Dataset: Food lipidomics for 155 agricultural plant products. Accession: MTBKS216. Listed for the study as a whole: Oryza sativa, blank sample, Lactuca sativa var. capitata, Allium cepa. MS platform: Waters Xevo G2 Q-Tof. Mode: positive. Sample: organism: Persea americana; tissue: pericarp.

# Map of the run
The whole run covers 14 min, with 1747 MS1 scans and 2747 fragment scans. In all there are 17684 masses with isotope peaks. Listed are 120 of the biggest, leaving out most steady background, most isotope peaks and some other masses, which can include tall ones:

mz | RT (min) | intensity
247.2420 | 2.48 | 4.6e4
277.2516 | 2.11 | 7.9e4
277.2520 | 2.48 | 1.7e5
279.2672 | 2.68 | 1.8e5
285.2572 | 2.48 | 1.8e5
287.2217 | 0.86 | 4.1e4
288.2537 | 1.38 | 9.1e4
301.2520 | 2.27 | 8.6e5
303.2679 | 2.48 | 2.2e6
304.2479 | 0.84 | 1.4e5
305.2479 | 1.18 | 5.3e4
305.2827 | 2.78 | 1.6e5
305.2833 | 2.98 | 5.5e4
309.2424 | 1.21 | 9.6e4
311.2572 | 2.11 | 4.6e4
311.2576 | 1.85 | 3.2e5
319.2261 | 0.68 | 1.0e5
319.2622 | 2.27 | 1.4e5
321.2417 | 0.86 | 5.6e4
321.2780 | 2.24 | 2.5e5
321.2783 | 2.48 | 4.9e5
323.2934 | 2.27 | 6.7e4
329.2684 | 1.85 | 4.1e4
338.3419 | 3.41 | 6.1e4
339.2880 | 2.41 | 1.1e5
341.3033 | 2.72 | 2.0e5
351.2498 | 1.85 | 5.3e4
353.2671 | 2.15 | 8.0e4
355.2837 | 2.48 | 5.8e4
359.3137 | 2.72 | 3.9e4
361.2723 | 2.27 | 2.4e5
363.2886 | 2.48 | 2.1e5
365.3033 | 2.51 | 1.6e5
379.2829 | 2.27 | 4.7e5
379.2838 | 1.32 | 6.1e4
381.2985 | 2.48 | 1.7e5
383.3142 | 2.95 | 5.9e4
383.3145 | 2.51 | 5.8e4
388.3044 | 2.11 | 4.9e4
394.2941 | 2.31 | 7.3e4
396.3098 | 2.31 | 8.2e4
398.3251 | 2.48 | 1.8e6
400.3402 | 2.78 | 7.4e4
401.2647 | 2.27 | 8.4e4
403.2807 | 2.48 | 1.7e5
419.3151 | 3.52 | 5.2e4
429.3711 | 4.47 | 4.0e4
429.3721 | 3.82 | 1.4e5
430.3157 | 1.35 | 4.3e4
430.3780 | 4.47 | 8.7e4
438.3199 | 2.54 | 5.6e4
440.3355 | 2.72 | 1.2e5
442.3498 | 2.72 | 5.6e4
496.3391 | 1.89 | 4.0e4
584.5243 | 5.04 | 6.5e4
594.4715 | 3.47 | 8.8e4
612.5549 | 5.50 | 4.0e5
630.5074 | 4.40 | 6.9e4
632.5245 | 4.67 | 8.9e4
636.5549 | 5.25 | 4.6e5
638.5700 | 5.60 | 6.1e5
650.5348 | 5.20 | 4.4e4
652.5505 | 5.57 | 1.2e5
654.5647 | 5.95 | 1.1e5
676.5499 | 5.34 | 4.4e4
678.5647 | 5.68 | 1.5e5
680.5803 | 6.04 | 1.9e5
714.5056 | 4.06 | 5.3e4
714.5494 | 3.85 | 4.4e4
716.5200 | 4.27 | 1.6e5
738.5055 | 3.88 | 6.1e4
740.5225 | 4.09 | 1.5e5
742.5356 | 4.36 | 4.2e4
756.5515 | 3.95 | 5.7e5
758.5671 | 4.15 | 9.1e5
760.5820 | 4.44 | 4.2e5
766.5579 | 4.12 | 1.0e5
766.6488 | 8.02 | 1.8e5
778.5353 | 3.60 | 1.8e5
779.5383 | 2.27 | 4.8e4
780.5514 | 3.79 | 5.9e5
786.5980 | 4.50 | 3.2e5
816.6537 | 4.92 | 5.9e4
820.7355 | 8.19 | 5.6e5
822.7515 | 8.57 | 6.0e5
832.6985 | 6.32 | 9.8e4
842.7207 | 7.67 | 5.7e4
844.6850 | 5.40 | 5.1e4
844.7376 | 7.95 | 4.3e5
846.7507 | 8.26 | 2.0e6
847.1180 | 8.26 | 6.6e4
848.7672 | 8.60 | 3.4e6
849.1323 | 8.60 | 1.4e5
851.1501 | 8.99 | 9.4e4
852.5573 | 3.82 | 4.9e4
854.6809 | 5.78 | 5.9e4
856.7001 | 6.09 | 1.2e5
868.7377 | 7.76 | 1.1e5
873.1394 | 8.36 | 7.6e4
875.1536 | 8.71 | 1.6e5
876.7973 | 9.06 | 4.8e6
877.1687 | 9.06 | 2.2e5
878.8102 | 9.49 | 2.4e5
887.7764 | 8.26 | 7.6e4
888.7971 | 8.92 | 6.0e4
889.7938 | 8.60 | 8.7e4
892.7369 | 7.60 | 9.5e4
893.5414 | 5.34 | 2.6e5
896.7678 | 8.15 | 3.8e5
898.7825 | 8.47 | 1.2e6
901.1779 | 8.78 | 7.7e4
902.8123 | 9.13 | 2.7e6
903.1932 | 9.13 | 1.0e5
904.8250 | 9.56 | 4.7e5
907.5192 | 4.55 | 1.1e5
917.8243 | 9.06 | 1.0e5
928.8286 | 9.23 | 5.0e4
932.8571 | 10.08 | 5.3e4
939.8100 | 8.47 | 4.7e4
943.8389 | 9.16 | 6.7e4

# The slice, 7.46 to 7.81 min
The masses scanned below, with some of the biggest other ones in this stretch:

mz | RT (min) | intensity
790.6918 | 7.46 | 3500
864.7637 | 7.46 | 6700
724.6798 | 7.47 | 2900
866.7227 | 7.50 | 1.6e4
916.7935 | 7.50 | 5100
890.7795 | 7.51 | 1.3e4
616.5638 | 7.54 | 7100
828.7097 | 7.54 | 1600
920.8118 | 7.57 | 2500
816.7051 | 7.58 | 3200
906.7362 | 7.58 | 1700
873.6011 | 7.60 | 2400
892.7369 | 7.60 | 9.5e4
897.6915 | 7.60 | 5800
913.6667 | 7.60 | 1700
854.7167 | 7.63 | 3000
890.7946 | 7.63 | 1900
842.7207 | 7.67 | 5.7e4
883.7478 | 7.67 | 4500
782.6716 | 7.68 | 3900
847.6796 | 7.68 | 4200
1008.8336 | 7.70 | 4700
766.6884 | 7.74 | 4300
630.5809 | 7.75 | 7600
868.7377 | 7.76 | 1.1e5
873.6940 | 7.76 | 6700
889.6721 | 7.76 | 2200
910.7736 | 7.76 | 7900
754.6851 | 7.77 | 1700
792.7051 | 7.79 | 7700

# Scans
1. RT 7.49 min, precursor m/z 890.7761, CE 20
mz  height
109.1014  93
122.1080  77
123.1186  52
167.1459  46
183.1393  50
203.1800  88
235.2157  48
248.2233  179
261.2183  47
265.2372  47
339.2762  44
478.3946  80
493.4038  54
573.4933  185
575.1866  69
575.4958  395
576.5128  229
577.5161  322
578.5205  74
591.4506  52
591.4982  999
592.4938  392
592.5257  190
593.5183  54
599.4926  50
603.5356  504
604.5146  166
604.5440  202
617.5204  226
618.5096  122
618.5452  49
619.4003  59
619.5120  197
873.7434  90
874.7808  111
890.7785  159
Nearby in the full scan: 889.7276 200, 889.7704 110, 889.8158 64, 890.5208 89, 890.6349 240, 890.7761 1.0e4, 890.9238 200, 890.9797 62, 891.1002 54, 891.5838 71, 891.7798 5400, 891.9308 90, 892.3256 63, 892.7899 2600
The ion is C55H104NO7+. Estimated probability 0.99. Likely class: Glycerolipids.
Assigned peaks:
109.1014: C8H13+
203.1800: C15H23+
248.2233: C13H30NO3+
576.5128: C37H68O4+•
577.5161: C37H69O4+
591.4982: C37H67O5+
592.4938: C36H66NO5+
603.5356: C39H71O4+
604.5146: C34H70NO7+
604.5440: C39H72O4+•
618.5096: C38H68NO5+
618.5452: C39H72NO4+
890.7785: C55H104NO7+ precursor

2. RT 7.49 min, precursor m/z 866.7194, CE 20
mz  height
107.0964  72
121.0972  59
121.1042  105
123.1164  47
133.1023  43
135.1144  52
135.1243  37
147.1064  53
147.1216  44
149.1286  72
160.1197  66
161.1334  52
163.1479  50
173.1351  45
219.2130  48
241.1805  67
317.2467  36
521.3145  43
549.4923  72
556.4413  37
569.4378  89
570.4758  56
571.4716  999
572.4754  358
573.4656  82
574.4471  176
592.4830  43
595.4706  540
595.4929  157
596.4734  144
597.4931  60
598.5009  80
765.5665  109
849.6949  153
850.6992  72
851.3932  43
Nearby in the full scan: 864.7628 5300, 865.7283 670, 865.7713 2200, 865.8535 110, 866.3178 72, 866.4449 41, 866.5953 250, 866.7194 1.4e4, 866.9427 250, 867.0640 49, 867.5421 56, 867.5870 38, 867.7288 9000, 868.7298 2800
Lipid: TG 52:7 (C55H92O6, [M+NH4]+).
Assigned peaks:
123.1164: C9H15+
161.1334: C12H17+
163.1479: C12H19+
241.1805: C14H25O3+
570.4758: C33H64NO6+
571.4716: C37H63O4+
574.4471: C35H60NO5+
595.4706: C39H63O4+
595.4929: C36H67O6+
598.5009: C35H68NO6+
849.6949: C55H93O6+

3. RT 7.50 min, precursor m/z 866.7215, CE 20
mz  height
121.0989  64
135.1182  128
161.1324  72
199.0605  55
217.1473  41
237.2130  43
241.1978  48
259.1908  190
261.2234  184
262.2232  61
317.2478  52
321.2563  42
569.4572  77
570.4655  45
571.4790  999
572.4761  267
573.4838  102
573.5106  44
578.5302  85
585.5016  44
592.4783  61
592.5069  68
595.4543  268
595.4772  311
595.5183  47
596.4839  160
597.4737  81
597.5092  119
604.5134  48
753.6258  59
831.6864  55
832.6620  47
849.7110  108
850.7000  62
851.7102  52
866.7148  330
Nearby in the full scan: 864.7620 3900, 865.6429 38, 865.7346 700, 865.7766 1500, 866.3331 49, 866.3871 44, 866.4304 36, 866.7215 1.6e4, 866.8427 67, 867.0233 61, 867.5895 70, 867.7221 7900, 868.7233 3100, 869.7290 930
The ion is C55H96NO6+. Estimated probability 0.97. Likely class: Glycerolipids.
Assigned peaks:
161.1324: C12H17+
199.0605: C9H11O5+
259.1908: C14H27O4+
317.2478: C21H33O2+
321.2563: C24H33+
569.4572: C37H61O4+
573.5106: C34H69O6+
578.5302: C40H68NO+
592.5069: C40H66NO2+
595.4772: C35H65NO6+•
597.5092: C36H69O6+
831.6864: C55H91O5+
866.7148: C55H96NO6+ precursor

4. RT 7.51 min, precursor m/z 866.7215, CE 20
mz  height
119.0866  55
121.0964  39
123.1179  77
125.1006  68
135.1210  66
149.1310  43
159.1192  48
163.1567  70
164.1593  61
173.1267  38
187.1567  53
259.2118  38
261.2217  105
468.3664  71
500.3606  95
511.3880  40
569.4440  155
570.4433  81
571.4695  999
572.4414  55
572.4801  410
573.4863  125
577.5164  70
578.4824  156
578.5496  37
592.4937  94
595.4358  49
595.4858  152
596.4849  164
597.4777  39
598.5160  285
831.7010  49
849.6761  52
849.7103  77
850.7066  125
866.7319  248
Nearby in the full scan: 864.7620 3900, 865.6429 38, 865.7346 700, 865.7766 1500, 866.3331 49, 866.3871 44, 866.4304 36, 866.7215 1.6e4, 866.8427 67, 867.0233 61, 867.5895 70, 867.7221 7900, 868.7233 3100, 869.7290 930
Ion C55H96NO6+, likely [M+NH4]+ of C55H92O6; structure open. Estimated probability 0.95. Likely class: Glycerolipids.
Assigned peaks:
119.0866: C9H11+
261.2217: C18H29O+
468.3664: C27H50NO5+
569.4440: C36H59NO4+•
571.4695: C37H63O4+
572.4801: C37H64O4+•
577.5164: C37H69O4+
592.4937: C36H66NO5+
595.4358: C38H59O5+
596.4849: C35H66NO6+
850.7066: C55H94O6+•
866.7319: C55H96NO6+ precursor

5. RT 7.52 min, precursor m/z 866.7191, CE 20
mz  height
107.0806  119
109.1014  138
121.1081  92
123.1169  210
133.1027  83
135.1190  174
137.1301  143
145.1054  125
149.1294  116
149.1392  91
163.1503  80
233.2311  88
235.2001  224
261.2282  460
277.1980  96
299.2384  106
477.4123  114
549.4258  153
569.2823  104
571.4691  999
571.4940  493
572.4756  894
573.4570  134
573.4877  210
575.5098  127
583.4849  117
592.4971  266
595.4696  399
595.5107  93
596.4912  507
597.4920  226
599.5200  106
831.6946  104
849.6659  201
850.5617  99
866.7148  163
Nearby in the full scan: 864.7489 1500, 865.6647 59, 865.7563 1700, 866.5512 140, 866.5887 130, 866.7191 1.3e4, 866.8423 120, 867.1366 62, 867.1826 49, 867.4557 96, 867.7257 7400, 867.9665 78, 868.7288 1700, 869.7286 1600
The ion is C55H96NO6+. Estimated probability 0.95. Likely class: Glycerolipids.
Assigned peaks:
109.1014: C8H13+
123.1169: C9H15+
299.2384: C21H31O+
477.4123: C27H57O6+
571.4691: C37H63O4+
571.4940: C34H67O6+
573.4877: C37H65O4+
592.4971: C36H66NO5+
595.4696: C39H63O4+
595.5107: C40H67O3+
596.4912: C35H66NO6+
866.7148: C55H96NO6+ precursor

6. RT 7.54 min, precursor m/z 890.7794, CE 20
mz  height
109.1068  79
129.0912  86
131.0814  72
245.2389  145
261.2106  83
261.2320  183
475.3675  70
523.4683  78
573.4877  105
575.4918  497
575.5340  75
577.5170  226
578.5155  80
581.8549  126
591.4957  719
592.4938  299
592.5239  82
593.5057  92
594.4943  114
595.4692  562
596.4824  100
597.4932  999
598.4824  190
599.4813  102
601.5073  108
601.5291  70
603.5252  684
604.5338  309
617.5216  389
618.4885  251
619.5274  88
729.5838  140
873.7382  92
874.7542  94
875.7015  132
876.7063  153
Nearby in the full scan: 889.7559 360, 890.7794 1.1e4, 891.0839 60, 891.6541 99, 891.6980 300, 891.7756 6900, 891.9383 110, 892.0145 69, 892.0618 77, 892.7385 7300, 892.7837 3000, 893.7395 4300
Tentative composition C55H104NO7+. Estimated probability 0.87.
Assigned peaks:
129.0912: C7H13O2+
573.4877: C37H65O4+
577.5170: C37H69O4+
578.5155: C36H68NO4+
591.4957: C37H67O5+
592.4938: C36H66NO5+
603.5252: C38H69NO4+•
604.5338: C38H70NO4+
618.4885: C38H66O6+•
874.7542: C54H100NO7+

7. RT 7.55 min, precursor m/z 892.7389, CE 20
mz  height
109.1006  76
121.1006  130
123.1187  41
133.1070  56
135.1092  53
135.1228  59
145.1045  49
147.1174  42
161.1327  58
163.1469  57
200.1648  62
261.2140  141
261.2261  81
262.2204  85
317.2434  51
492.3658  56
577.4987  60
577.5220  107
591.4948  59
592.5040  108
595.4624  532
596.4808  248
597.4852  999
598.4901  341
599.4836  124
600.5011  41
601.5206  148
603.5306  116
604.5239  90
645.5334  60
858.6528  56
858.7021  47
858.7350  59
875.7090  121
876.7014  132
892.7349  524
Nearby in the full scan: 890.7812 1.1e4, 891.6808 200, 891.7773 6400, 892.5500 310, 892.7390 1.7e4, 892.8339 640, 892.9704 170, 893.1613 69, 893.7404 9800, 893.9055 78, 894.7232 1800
The ion is C57H98NO6+. Estimated probability 0.99. Likely class: Glycerolipids.
Assigned peaks:
109.1006: C8H13+
121.1006: C9H13+
147.1174: C11H15+
161.1327: C12H17+
200.1648: C11H22NO2+
492.3658: C29H50NO5+
577.4987: C40H65O2+
591.4948: C37H67O5+
592.5040: C37H68O5+•
595.4624: C38H61NO4+•
596.4808: C39H64O4+•
597.4852: C39H65O4+
600.5011: C38H66NO4+
601.5206: C39H69O4+
858.7021: C56H92NO5+
875.7090: C57H95O6+
892.7349: C57H98NO6+ precursor

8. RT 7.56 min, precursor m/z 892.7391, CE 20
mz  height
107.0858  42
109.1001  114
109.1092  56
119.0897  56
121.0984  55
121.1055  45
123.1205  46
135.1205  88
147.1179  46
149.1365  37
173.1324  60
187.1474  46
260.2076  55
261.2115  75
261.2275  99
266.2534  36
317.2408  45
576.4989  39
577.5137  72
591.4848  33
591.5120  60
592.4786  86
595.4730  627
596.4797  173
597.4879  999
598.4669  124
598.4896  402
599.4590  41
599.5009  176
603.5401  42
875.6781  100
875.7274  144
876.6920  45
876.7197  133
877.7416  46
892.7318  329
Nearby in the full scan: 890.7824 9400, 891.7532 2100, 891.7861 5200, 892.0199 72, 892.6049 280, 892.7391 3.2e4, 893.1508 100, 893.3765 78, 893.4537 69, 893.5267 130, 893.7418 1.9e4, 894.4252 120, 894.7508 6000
Level 3: TG 54:8 | C57H94O6 | [M+NH4]+.
Assigned peaks:
107.0858: C8H11+
147.1179: C11H15+
173.1324: C13H17+
187.1474: C14H19+
591.5120: C41H67O2+
595.4730: C39H63O4+
596.4797: C39H64O4+•
597.4879: C39H65O4+
599.5009: C39H67O4+
876.7197: C57H96O6+•
892.7318: C57H98NO6+ precursor

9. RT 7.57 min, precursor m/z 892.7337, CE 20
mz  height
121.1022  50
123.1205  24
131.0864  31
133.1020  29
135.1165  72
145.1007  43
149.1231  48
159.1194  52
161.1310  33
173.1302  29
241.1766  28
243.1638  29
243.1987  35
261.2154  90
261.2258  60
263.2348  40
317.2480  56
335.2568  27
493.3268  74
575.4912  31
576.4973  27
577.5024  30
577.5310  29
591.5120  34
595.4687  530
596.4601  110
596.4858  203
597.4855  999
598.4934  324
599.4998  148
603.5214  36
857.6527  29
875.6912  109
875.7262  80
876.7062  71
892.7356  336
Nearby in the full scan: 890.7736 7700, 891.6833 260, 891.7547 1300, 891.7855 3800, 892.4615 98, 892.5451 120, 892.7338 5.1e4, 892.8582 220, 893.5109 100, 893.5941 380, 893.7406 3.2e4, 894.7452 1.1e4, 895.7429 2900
The ion is C57H98NO6+. Estimated probability 0.99. Likely class: Glycerolipids.
Assigned peaks:
121.1022: C9H13+
135.1165: C10H15+
145.1007: C11H13+
317.2480: C21H33O2+
595.4687: C39H63O4+
596.4858: C35H66NO6+
597.4855: C39H65O4+
598.4934: C39H66O4+•
599.4998: C39H67O4+
876.7062: C56H94NO6+
892.7356: C57H98NO6+ precursor

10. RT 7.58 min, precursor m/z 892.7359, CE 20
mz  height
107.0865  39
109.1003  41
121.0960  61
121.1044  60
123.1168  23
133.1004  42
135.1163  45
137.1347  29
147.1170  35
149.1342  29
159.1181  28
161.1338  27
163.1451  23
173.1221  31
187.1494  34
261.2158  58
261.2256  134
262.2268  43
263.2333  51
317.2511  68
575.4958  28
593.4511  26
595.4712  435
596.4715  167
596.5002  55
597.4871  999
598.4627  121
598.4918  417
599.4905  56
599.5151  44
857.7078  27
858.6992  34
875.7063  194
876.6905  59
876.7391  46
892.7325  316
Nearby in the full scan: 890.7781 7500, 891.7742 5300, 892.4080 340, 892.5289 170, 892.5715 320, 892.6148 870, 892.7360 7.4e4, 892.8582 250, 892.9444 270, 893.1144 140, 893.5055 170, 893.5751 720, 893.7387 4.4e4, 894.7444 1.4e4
[M+NH4]+ of TG 54:8, C57H94O6 (rule-based lipid annotation).
Assigned peaks:
109.1003: C8H13+
133.1004: C10H13+
135.1163: C10H15+
595.4712: C39H63O4+
597.4871: C39H65O4+
598.4627: C38H62O5+•
599.5151: C43H67O+
892.7325: C57H98NO6+ precursor

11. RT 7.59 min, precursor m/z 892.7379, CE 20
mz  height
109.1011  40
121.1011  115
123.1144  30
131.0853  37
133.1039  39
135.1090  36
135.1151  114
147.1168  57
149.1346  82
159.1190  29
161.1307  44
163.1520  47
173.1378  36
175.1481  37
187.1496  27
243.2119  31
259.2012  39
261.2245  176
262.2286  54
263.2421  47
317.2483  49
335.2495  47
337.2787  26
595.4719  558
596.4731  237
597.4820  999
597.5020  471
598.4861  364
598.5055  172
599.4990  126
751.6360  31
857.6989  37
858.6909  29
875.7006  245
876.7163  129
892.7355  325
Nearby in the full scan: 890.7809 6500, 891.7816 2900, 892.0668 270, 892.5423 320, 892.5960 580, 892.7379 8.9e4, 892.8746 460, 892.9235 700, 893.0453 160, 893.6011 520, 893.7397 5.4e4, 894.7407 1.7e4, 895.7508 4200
Tentative composition C57H98NO6+. This scan alone may not settle the call.

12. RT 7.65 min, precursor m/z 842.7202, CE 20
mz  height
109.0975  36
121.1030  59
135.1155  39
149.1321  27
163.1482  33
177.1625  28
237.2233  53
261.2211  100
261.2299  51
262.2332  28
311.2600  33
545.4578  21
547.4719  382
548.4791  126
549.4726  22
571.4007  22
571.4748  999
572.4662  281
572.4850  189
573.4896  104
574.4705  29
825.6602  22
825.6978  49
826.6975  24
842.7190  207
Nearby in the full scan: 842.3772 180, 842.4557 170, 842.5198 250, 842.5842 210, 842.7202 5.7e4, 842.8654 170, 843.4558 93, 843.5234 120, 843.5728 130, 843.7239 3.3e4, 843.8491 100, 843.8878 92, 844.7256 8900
The ion is C53H96NO6+. Estimated probability 0.99. Likely class: Glycerolipids.
Assigned peaks:
261.2211: C18H29O+
547.4719: C35H63O4+
548.4791: C35H64O4+•
571.4748: C37H63O4+
572.4662: C36H62NO4+
572.4850: C33H66NO6+
573.4896: C37H65O4+
825.6978: C53H93O6+
842.7190: C53H96NO6+ precursor

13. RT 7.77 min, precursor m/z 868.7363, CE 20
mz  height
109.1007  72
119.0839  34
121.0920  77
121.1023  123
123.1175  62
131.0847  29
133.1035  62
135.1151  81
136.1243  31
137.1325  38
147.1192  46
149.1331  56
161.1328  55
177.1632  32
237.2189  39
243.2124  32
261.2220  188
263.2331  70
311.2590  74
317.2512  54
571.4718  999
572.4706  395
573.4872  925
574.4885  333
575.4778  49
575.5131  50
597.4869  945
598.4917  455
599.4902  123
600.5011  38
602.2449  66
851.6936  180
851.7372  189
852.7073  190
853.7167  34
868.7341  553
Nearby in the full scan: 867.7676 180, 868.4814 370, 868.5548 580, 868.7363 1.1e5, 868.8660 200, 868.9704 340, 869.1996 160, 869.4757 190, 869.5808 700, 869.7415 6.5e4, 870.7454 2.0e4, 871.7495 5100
The ion is C55H98NO6+. Estimated probability 1.00. Likely class: Glycerolipids.
Assigned peaks:
109.1007: C8H13+
123.1175: C9H15+
149.1331: C11H17+
161.1328: C12H17+
261.2220: C18H29O+
311.2590: C19H35O3+
571.4718: C37H63O4+
572.4706: C36H62NO4+
573.4872: C37H65O4+
597.4869: C39H65O4+
851.7372: C55H97NO5+•
852.7073: C54H94NO6+
868.7341: C55H98NO6+ precursor

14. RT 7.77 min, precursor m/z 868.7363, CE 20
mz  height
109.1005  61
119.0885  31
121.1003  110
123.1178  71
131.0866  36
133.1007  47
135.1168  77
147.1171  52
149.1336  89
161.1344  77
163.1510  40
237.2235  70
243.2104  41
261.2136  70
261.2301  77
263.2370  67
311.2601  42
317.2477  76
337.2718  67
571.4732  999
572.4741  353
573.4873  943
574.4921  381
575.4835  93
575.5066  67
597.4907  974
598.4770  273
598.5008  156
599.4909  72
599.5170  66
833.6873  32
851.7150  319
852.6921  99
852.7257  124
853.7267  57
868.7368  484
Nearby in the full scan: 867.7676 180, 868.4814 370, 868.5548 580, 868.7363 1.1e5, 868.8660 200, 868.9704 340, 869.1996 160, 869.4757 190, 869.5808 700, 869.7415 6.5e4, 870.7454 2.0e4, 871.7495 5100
Lipid: TG 52:6 (C55H94O6, [M+NH4]+).
Assigned peaks:
109.1005: C8H13+
121.1003: C9H13+
123.1178: C9H15+
133.1007: C10H13+
135.1168: C10H15+
147.1171: C11H15+
243.2104: C18H27+
263.2370: C18H31O+
317.2477: C21H33O2+
337.2718: C21H37O3+
571.4732: C37H63O4+
573.4873: C37H65O4+
597.4907: C39H65O4+
598.5008: C35H68NO6+
851.7150: C55H95O6+
852.7257: C55H96O6+•
868.7368: C55H98NO6+ precursor

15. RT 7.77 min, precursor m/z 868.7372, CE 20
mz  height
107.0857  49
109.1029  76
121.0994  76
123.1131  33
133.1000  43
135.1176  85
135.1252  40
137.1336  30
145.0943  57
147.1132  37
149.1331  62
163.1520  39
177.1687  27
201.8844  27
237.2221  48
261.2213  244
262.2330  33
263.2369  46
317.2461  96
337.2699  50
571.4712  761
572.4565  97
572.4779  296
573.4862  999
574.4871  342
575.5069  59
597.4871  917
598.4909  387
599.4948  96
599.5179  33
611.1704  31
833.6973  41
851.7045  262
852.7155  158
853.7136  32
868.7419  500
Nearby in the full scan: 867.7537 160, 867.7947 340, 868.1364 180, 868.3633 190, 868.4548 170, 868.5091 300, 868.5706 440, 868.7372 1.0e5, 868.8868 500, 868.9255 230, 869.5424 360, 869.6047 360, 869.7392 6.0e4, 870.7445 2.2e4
The ion is C55H98NO6+. Estimated probability 1.00. Likely class: Glycerolipids.
Assigned peaks:
107.0857: C8H11+
135.1176: C10H15+
149.1331: C11H17+
237.2221: C16H29O+
261.2213: C18H29O+
263.2369: C18H31O+
317.2461: C21H33O2+
571.4712: C37H63O4+
572.4779: C37H64O4+•
573.4862: C37H65O4+
597.4871: C39H65O4+
833.6973: C55H93O5+
852.7155: C55H96O6+•
868.7419: C55H98NO6+ precursor

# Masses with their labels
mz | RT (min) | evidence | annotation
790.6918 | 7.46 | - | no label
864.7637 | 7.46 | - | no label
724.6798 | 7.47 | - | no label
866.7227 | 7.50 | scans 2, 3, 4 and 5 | TG 52:7, C55H92O6 [M+NH4]+
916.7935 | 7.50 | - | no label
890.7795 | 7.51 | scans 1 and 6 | C55H104NO7+
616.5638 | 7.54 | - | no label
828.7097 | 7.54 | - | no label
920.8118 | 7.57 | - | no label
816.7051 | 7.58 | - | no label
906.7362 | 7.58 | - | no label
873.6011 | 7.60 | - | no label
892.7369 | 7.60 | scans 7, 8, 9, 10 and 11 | TG 54:8, C57H94O6 [M+NH4]+
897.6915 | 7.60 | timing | probably [M+Na]+ of the molecule that gives 892.7369 (TG 54:8)
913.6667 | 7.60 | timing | probably [M+K]+ of the molecule that gives 892.7369 (TG 54:8)
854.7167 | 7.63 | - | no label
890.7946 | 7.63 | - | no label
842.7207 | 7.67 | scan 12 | C53H96NO6+
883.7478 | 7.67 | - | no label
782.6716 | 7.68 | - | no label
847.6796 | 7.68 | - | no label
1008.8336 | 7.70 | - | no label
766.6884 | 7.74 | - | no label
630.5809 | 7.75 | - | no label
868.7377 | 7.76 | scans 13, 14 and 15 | TG 52:6, C55H94O6 [M+NH4]+
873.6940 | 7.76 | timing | probably [M+Na]+ of the molecule that gives 868.7377 (TG 52:6)
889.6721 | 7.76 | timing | probably [M+K]+ of the molecule that gives 868.7377 (TG 52:6)
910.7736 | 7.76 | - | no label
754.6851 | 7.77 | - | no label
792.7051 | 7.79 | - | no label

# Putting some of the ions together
- At 7.60 min, 3 masses probably come from one molecule, TG 54:8 (C57H94O6): 892.7369 [M+NH4]+, 897.6915 [M+Na]+ and 913.6667 [M+K]+.
- At 7.76 min, 3 masses probably come from one molecule, TG 52:6 (C55H94O6): 868.7377 [M+NH4]+, 873.6940 [M+Na]+ and 889.6721 [M+K]+.